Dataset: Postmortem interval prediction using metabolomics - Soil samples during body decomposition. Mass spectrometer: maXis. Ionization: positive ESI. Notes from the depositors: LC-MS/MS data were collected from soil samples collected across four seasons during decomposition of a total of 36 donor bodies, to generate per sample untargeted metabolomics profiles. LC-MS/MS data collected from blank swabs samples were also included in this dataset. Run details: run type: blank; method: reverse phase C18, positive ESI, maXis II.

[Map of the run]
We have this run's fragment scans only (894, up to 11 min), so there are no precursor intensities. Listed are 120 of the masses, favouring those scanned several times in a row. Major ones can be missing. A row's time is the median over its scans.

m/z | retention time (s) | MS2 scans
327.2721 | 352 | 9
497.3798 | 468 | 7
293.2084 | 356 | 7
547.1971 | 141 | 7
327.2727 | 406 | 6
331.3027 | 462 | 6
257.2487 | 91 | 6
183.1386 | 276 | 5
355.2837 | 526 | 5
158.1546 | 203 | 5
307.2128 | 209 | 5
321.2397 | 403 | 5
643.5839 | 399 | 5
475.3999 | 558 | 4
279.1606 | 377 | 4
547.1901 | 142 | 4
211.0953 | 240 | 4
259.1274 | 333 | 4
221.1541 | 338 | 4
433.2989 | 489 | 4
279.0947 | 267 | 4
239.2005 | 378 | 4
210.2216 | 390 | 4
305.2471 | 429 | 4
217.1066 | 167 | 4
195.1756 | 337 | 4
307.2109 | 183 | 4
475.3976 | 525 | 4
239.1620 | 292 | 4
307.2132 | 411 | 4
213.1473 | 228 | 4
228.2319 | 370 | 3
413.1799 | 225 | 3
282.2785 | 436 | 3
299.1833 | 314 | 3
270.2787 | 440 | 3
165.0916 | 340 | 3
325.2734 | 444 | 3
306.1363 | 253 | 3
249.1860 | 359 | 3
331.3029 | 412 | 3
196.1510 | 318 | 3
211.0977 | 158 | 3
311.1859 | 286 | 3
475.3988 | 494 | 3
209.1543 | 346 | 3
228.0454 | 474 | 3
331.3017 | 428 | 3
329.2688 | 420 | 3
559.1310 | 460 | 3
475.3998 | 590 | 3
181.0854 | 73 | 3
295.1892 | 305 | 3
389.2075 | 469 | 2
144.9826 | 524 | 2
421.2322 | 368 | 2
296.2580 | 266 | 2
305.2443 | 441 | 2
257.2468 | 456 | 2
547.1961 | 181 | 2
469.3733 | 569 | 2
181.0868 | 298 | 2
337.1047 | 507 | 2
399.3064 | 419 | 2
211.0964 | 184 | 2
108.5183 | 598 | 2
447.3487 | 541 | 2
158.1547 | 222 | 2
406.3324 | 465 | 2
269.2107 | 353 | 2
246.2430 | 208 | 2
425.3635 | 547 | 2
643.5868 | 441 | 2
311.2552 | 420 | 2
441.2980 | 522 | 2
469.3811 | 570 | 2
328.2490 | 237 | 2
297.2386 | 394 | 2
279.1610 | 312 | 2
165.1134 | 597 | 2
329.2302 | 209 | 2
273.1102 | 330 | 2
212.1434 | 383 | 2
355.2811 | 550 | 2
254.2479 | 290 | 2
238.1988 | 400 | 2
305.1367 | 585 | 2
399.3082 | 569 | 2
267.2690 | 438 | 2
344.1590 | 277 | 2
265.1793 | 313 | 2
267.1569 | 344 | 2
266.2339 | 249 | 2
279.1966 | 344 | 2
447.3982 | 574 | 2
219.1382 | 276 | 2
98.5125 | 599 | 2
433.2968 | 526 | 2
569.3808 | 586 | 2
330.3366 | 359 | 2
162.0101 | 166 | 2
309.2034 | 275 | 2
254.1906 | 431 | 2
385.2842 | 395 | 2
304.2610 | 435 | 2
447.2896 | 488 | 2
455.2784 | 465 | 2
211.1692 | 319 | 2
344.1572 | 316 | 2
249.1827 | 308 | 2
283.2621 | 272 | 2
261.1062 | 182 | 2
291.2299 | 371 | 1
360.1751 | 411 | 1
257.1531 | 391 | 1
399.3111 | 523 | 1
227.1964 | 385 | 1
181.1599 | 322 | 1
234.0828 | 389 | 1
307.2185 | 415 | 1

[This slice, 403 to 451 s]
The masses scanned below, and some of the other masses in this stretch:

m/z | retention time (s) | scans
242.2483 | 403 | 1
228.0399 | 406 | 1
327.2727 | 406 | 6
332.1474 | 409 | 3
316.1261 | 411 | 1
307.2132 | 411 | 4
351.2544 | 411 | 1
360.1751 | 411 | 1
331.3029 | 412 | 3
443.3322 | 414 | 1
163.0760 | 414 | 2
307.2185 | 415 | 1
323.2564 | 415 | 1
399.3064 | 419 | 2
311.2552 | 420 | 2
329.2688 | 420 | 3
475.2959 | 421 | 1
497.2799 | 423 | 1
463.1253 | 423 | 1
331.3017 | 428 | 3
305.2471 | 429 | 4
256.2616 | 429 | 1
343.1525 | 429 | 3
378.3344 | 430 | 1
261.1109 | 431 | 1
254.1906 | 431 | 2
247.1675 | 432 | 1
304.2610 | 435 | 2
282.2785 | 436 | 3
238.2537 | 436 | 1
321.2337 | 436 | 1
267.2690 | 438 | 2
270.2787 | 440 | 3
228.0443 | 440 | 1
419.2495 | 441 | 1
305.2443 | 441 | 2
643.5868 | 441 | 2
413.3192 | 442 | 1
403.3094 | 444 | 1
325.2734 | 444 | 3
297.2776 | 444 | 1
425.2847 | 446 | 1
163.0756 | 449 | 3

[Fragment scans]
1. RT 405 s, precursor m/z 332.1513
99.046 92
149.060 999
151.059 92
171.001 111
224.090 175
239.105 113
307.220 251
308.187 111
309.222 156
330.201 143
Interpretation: Best ion formula, uncertain: C18H22NO5+. This scan alone may not settle the call. Confidence 0.72.
Annotated peaks: 239.105 C16H15O2+ loss of C2H7NO3; 224.090 C11H14NO4+; 151.059 C5H11O5+; 149.060 C9H9O2+

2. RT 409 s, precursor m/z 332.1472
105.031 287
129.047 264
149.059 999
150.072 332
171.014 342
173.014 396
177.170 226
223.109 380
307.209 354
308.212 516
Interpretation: Composition C18H22NO5+; not identified further. This scan alone may not settle the call. Some main peaks are unassigned, so the spectrum may be mixed.

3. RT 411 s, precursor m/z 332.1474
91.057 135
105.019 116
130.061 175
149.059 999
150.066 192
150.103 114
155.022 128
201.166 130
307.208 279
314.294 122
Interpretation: C18H22NO5+; most likely C18H18O5 as [M+NH4]+. No structure assigned. This scan alone may not settle the call. Confidence 0.71.
Annotated peaks: 149.059 C9H9O2+; 105.019 C3H5O4+
Candidates for C18H18O5 [M+NH4]+, with the chance of each: 32% Diethylene glycol dibenzoate, O=C(OCCOCCOC(=O)c1ccccc1)c1ccccc1; 68% not listed

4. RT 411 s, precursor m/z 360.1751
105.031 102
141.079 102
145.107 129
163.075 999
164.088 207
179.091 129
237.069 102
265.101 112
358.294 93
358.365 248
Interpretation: [M+NH4]+ of C20H22O5; a weak lead is Di(propylene glycol) dibenzoate, CC(COCC(C)OC(=O)c1ccccc1)OC(=O)c1ccccc1 or something close to it. This scan alone may not settle the call. Confidence 0.58.
Annotated peaks: 179.091 C7H15O5+; 163.075 C10H11O2+
Candidates for C20H22O5 [M+NH4]+, with the chance of each: 26% Di(propylene glycol) dibenzoate, CC(COCC(C)OC(=O)c1ccccc1)OC(=O)c1ccccc1; 9% 2-(2-benzoyloxypropoxy)propyl benzoate, CC(COC(=O)c1ccccc1)OCC(C)OC(=O)c1ccccc1; 8% 2-(1-benzoyloxypropan-2-yloxy)propyl benzoate, CC(COC(=O)c1ccccc1)OC(C)COC(=O)c1ccccc1; 6% 3-(3-benzoyloxypropoxy)propyl benzoate, O=C(OCCCOCCCOC(=O)c1ccccc1)c1ccccc1; 51% not listed

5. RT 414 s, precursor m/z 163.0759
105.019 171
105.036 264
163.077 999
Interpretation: Composition C10H11O2+; not identified further. This scan alone may not settle the call.

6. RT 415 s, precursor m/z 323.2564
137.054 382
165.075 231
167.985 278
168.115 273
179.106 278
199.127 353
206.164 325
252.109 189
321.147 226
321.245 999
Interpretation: Best ion formula, uncertain: C20H35O3+. Another ion of the same compound would help confirm this.

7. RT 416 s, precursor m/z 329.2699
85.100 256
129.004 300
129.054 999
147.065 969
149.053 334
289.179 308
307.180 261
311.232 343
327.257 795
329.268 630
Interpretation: Candidate ion formulas, none certain: C19H37O4+ 0.23. Low-mass fragments fit 85.100 C6H13+.

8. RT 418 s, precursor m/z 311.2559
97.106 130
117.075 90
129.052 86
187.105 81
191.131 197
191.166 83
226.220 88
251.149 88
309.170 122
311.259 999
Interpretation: Best ion formula, uncertain: C17H36NaO3+. Another ion of the same compound would help confirm this.

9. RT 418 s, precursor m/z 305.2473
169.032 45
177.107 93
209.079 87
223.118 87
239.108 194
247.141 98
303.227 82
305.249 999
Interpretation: Best ion formula, uncertain: C18H34NaO2+. Another ion of the same compound would help confirm this.

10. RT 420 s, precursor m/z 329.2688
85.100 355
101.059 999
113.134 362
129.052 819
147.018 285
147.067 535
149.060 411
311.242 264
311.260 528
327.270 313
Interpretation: Losses from the precursor: H2O to 311.260. Low-mass fragments fit 113.134 C8H17+, 85.100 C6H13+.

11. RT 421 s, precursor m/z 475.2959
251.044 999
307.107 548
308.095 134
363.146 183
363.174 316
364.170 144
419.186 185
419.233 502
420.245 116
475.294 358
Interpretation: Best ion formula, uncertain: C28H44O4P+. Confidence 0.58.
Annotated peaks: 475.294 C28H44O4P+ (precursor); 419.233 C24H36O4P+ loss of C4H8; 363.174 C20H28O4P+; 307.107 C16H20O4P+; 251.044 C12H12O4P+

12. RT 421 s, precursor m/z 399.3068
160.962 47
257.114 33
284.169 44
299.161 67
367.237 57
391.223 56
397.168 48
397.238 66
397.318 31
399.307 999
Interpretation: Best ion formula, uncertain: C21H44NaO5+. Another ion of the same compound would help confirm this.

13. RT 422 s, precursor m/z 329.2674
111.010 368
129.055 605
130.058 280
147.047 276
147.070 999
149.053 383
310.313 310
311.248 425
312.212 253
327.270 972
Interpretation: No annotation.

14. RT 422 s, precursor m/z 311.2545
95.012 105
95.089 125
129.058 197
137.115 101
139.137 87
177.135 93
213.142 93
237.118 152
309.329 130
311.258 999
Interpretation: Best ion formula, uncertain: C17H36NaO3+. Another ion of the same compound would help confirm this.

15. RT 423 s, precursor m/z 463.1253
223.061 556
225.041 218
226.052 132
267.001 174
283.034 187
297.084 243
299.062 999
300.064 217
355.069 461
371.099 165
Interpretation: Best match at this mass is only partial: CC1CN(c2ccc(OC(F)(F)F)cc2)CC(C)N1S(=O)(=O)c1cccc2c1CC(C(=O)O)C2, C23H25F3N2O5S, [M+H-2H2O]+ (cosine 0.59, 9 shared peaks).

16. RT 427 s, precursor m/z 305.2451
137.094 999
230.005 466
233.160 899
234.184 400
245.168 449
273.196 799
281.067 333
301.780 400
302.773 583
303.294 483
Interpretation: Best ion formula, uncertain: C20H33O2+. This scan alone may not settle the call.

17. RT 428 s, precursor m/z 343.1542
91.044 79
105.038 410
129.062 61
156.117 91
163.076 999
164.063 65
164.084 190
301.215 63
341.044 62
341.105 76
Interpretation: Likely Di(propylene glycol) dibenzoate, CC(COCC(C)OC(=O)c1ccccc1)OC(=O)c1ccccc1 (C20H22O5, [M+H]+). This scan alone may not settle the call. Confidence 0.78.
Annotated peaks: 163.076 C10H11O2+ (piece *CC(C)OC(=O)c1ccccc1)
Candidates for C20H22O5 [M+H]+, with the chance of each: 78% Di(propylene glycol) dibenzoate, CC(COCC(C)OC(=O)c1ccccc1)OC(=O)c1ccccc1; 22% not listed

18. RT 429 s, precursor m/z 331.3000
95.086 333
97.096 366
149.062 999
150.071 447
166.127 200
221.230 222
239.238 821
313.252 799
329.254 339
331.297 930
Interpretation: Low-mass fragments fit 95.086 C7H11+.

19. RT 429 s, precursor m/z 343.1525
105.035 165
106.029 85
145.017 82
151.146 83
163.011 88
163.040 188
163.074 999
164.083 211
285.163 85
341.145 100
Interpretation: Likely Di(propylene glycol) dibenzoate, CC(COCC(C)OC(=O)c1ccccc1)OC(=O)c1ccccc1 (C20H22O5, [M+H]+). Confidence 0.83.
Annotated peaks: 163.074 C10H11O2+ (piece *CC(C)OC(=O)c1ccccc1); 163.040 C9H7O3+; 105.035 C7H5O+ benzoyl
Candidates for C20H22O5 [M+H]+, with the chance of each: 83% Di(propylene glycol) dibenzoate, CC(COCC(C)OC(=O)c1ccccc1)OC(=O)c1ccccc1; 17% not listed

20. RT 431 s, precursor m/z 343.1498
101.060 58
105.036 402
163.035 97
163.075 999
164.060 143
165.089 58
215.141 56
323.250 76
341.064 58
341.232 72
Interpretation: Likely Di(propylene glycol) dibenzoate, CC(COCC(C)OC(=O)c1ccccc1)OC(=O)c1ccccc1 (C20H22O5, [M+H]+). This scan alone may not settle the call. Confidence 0.78.
Annotated peaks: 215.141 C15H19O+; 165.089 C10H13O2+ (piece *CC(C)OC(=O)c1ccccc1); 163.075 C10H11O2+ (piece *CC(C)OC(=O)c1ccccc1); 101.060 C5H9O2+
Candidates for C20H22O5 [M+H]+, with the chance of each: 78% Di(propylene glycol) dibenzoate, CC(COCC(C)OC(=O)c1ccccc1)OC(=O)c1ccccc1; 22% not listed

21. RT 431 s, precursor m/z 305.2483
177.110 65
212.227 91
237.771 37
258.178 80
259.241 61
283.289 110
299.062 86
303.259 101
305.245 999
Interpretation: Best ion formula, uncertain: C20H33O2+. This scan alone may not settle the call.

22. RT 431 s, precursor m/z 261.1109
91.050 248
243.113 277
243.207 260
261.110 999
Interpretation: Best ion formula, uncertain: C13H18NaO4+. Another ion of the same compound would help confirm this.

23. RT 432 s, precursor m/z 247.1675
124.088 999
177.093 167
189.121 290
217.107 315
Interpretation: Best ion formula, uncertain: C12H19N6+. This scan alone may not settle the call. Confidence 0.83.
Annotated peaks: 124.088 C6H10N3+

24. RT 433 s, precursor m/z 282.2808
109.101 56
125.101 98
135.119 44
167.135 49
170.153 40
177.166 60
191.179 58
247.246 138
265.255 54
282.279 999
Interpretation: Best ion formula, uncertain: C18H36NO+.

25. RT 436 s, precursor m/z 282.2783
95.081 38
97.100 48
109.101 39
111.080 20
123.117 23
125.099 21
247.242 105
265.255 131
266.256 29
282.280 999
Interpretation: Composition C18H36NO+; not identified further. Confidence 0.99.
Annotated peaks: 282.280 C18H36NO+ (precursor); 265.255 C18H33O+ loss of NH3; 247.242 C18H31+ loss of H2O + NH3; 123.117 C9H15+; 111.080 C7H11O+; 109.101 C8H13+; 97.100 C7H13+

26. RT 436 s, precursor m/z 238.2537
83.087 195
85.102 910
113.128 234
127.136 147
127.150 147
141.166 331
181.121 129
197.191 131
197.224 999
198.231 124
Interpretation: Low-mass fragments fit 85.102 C6H13+, 83.087 C6H11+.

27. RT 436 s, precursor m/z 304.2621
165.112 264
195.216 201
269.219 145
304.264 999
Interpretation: Best ion formula, uncertain: C18H35NNaO+. Another ion of the same compound would help confirm this.

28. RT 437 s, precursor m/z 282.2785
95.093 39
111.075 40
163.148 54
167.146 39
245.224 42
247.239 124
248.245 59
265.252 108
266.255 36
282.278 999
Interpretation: Best ion formula, uncertain: C18H36NO+.

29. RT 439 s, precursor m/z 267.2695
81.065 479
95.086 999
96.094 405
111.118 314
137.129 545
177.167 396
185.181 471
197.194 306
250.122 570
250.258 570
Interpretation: Low-mass fragments fit 111.118 C8H15+, 95.086 C7H11+.

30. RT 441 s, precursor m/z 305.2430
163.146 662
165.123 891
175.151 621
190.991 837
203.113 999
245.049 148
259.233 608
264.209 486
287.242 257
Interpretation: Best ion formula, uncertain: C20H33O2+. This scan alone may not settle the call.

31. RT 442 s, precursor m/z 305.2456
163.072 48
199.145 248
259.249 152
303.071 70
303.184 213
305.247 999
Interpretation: Best ion formula, uncertain: C20H33O2+. This scan alone may not settle the call.

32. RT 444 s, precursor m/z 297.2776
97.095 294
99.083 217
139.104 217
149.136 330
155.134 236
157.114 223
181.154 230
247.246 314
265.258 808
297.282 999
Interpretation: Best ion formula, uncertain: C19H37O2+. This scan alone may not settle the call. Some main peaks are unassigned, so the spectrum may be mixed.

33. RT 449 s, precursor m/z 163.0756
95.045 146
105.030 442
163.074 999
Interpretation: Composition C10H11O2+; not identified further. This scan alone may not settle the call.

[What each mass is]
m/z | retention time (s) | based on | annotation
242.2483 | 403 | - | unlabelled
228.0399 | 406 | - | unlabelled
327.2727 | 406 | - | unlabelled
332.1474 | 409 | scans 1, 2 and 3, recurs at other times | probably C18H18O5 [M+NH4]+ (perhaps background, or a peak's tail)
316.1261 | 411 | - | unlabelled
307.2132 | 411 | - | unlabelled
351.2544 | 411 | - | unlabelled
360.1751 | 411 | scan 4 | tentatively Di(propylene glycol) dibenzoate or an isomer, C20H22O5 [M+NH4]+, usually a lab contaminant
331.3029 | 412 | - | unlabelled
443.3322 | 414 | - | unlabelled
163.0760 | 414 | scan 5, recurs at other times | probably C10H11O2+ (perhaps background, or a peak's tail)
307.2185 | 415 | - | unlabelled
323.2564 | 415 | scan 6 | tentatively C20H35O3+
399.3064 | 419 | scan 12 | tentatively C21H44NaO5+
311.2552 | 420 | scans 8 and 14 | tentatively C17H36NaO3+
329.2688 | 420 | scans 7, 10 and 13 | unlabelled
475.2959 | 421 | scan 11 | tentatively C28H44O4P+
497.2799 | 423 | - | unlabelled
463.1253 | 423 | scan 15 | unlabelled
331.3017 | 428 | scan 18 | unlabelled
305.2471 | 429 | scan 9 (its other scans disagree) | tentatively C18H34NaO2+
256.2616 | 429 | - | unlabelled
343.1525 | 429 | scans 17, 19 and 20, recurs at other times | likely Di(propylene glycol) dibenzoate, C20H22O5 [M+H]+, usually a lab contaminant (perhaps background, or a peak's tail)
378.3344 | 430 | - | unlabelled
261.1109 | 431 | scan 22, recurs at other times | tentatively C13H18NaO4+ (perhaps background, or a peak's tail)
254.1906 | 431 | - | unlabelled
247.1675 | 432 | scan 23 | tentatively C12H19N6+
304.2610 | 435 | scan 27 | tentatively C18H35NNaO+
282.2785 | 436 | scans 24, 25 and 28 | tentatively C18H36NO+
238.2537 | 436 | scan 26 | unlabelled
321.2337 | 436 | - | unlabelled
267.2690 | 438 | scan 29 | unlabelled
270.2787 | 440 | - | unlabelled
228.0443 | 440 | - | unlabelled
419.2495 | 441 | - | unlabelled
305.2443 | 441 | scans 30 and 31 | tentatively C20H33O2+
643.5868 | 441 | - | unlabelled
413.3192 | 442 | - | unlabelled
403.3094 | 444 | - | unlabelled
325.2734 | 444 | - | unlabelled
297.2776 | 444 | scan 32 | tentatively C19H37O2+ (the spectrum may be mixed)
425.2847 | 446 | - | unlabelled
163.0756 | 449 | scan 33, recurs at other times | probably C10H11O2+ (perhaps background, or a peak's tail)